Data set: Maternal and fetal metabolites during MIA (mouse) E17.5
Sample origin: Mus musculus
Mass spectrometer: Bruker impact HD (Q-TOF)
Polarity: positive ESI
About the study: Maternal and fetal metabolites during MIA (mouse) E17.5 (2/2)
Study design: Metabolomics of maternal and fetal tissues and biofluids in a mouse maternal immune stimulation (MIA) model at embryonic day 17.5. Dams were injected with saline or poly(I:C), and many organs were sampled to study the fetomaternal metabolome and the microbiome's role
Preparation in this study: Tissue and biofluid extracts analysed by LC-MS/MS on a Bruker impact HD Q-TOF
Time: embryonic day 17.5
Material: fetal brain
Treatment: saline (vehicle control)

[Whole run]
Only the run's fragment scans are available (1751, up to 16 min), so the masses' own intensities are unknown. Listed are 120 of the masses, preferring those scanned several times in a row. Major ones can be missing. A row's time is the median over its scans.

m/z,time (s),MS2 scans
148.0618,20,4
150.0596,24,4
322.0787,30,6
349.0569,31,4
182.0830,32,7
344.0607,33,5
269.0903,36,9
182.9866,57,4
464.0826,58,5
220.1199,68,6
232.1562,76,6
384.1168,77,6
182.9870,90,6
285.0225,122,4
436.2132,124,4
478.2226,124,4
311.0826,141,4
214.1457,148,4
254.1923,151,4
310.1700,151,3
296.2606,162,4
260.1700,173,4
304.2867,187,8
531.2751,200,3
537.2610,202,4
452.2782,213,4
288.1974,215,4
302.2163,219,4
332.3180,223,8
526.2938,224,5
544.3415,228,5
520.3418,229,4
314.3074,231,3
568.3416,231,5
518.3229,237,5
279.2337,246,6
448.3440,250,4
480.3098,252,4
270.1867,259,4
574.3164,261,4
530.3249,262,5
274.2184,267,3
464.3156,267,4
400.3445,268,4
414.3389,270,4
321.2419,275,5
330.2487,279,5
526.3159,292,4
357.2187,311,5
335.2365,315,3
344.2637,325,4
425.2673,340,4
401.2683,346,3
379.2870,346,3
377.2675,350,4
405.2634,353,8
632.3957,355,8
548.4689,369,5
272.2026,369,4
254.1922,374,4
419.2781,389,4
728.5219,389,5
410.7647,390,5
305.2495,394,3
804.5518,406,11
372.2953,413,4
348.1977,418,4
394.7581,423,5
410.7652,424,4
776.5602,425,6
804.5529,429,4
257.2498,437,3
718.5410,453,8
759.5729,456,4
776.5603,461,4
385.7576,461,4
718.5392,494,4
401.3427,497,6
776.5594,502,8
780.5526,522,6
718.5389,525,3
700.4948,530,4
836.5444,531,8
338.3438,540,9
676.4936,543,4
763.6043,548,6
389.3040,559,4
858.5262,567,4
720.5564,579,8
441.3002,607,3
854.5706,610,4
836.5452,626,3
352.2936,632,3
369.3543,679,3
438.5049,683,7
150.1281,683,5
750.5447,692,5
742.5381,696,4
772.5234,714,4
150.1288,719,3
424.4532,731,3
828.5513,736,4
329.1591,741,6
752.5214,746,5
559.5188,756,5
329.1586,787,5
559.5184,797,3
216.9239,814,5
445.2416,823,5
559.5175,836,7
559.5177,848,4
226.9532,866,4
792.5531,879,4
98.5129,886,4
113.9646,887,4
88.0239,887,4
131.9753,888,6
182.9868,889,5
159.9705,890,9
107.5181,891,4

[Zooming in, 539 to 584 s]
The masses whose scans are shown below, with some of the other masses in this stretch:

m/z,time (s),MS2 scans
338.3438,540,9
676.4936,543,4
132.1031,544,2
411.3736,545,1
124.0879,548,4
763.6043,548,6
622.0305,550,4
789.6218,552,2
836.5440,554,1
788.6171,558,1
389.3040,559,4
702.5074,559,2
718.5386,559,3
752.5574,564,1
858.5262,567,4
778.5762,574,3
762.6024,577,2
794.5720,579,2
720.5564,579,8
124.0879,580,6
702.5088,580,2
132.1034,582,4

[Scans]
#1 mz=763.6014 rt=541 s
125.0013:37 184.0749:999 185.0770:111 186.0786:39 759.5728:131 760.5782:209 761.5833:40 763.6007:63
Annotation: No formula scored well. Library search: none. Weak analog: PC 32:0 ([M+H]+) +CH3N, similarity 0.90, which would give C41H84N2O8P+.

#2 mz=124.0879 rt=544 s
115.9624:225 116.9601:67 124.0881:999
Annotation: Tentative composition C6H10N3+. A better scan would help confirm this.

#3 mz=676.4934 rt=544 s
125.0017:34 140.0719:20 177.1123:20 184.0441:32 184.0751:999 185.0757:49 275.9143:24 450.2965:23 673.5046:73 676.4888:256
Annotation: Lipid: PC 28:1 (C36H70NO8P, [M+H]+).

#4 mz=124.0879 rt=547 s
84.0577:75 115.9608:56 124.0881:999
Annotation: Tentative composition C6H10N3+. A better scan would help confirm this.

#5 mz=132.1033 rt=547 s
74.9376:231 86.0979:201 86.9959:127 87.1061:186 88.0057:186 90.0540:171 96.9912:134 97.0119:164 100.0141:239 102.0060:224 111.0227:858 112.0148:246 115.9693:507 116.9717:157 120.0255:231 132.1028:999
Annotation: Neutral losses: CH2O2 to 86.0979. The ion is C6H14NO2+. A better scan would help confirm this. Much of the strong signal is not assigned to this ion.

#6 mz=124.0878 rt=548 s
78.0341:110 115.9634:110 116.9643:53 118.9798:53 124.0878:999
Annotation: Tentative composition C6H10N3+. A better scan would help confirm this.

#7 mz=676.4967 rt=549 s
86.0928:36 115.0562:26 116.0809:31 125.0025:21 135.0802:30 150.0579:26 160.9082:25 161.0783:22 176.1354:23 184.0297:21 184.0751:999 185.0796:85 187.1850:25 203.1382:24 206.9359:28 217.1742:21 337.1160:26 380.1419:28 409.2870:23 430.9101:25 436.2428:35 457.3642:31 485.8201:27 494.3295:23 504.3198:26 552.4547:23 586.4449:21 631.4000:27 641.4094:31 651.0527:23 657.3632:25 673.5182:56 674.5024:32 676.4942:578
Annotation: Lipid: PC 28:1 (C36H70NO8P, [M+H]+).

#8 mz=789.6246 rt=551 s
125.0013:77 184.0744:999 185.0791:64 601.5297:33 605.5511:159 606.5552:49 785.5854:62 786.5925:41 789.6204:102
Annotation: A weak lead: PC 36:1, C44H86NO8P, [M+H]+. The selected precursor is its M+1 isotope peak. (p = 0.61)

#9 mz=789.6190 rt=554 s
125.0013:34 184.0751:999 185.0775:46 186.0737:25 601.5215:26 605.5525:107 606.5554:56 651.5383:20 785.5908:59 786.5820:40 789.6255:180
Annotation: A weak lead: PC 36:1, C44H86NO8P, [M+H]+. The selected precursor is its M+1 isotope peak. (p = 0.67)

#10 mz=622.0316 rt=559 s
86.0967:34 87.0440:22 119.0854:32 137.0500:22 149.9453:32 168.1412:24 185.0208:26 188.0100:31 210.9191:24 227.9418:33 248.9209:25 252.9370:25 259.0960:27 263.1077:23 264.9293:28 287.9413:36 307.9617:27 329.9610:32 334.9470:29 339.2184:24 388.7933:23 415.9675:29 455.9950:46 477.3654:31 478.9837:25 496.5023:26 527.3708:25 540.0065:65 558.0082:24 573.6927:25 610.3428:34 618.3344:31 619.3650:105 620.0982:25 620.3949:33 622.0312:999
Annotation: Small ions: 87.0440 C4H7O2+, 86.0967 C5H12N+. No formula scored well. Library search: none.

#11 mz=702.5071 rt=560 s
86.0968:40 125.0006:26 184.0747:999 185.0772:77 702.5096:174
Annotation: PC 30:2, C38H72NO8P, [M+H]+; phosphatidylcholine by its class-specific fragments.

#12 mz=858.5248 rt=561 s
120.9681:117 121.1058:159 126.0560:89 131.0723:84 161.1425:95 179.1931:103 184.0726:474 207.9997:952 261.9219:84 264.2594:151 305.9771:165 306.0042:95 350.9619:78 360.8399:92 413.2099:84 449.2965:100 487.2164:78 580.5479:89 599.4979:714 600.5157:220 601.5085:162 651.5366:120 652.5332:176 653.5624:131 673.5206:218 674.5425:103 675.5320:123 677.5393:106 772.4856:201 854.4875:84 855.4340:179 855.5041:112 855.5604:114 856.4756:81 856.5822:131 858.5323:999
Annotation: A weak lead: PS 40:6, C46H78NO10P, [M+Na]+. A better scan would help confirm this. (p = 0.64)

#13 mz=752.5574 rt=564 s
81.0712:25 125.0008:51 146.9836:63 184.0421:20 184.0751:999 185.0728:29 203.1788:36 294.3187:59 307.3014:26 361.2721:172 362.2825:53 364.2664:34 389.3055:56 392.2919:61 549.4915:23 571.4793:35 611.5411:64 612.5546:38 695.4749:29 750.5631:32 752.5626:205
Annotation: Peaks explained: 611.5411 C41H71O3+, 362.2825 C19H41NO3P+, 294.3187 C20H40N+, 184.0751 C5H15NO4P+, 125.0008 C2H6O4P+. The ion is C43H79NO7P+. (p = 0.95) Likely class: Glycerophospholipids.

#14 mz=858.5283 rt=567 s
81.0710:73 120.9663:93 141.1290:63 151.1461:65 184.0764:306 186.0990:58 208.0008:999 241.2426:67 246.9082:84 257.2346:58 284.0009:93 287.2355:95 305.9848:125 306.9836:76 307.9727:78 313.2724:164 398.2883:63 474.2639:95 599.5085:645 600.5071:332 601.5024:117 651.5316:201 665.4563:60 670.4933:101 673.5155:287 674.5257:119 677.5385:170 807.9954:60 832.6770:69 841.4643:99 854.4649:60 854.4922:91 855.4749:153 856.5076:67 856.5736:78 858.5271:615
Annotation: Assigned ions: 287.2355 C18H32NaO+, 184.0764 C12H10NO+. Likely formula C46H78NO10P ([M+Na]+, ion C46H78NNaO10P+). (p = 0.71) Likely class: Glycerophospholipids.

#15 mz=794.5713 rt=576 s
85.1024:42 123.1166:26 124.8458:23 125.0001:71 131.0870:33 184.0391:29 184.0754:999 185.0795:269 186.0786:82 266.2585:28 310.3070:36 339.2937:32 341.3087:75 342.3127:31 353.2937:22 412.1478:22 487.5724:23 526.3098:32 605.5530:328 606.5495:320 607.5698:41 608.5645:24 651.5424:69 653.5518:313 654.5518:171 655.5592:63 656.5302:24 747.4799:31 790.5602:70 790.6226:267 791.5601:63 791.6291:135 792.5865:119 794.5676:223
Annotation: Peaks explained: 605.5530 C39H73O4+, 184.0754 C5H15NO4P+. The ion is C45H81NO8P+. (p = 0.95) Likely class: Glycerophospholipids.

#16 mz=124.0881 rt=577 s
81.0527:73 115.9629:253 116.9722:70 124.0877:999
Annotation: Tentative composition C6H10N3+. A better scan would help confirm this.

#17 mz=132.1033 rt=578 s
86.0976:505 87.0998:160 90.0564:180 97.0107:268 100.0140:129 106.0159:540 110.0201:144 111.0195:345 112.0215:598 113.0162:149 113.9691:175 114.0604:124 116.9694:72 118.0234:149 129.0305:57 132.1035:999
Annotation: Neutral losses: C3H6 to 90.0564, CH2O2 to 86.0976. Small ions: 90.0564 C3H8NO2+, 86.0976 C5H12N+. No formula scored well. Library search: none.

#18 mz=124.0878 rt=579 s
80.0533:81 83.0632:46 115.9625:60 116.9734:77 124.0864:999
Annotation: Tentative composition C6H10N3+. A better scan would help confirm this.

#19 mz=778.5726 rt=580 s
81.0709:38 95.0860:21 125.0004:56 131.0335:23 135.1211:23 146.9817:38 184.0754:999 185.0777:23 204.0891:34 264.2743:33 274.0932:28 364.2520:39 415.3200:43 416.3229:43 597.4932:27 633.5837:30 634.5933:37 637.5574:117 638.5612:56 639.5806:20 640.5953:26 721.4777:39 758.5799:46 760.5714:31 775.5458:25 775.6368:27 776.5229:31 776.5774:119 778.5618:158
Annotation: The ion is C45H81NO7P+. (p = 0.96) Likely class: Glycerophospholipids.

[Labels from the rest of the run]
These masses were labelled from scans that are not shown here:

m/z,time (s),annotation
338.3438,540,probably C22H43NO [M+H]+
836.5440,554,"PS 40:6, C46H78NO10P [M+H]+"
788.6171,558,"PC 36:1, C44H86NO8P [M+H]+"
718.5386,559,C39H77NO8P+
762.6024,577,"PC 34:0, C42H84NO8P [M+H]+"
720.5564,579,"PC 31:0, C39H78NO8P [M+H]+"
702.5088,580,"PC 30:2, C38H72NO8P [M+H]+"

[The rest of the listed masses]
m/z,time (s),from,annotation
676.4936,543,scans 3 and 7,"PC 28:1, C36H70NO8P [M+H]+"
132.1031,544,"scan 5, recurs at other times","probably C6H14NO2+ (the spectrum may be mixed) (perhaps background, or a peak's tail)"
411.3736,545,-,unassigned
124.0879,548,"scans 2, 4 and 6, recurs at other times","tentatively C6H10N3+ (perhaps background, or a peak's tail)"
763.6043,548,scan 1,unassigned
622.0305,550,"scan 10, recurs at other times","unassigned (perhaps background, or a peak's tail)"
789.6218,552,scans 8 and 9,perhaps an isotope peak of C44H87NO8P+
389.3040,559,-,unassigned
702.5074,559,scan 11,"PC 30:2, C38H72NO8P [M+H]+"
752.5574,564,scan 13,C43H79NO7P+
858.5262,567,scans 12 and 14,"tentatively PS 40:6, C46H78NO10P [M+Na]+"
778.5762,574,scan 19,C45H81NO7P+
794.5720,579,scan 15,C45H81NO8P+
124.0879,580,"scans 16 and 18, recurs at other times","tentatively C6H10N3+ (perhaps background, or a peak's tail)"
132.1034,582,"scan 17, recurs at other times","unassigned (perhaps background, or a peak's tail)"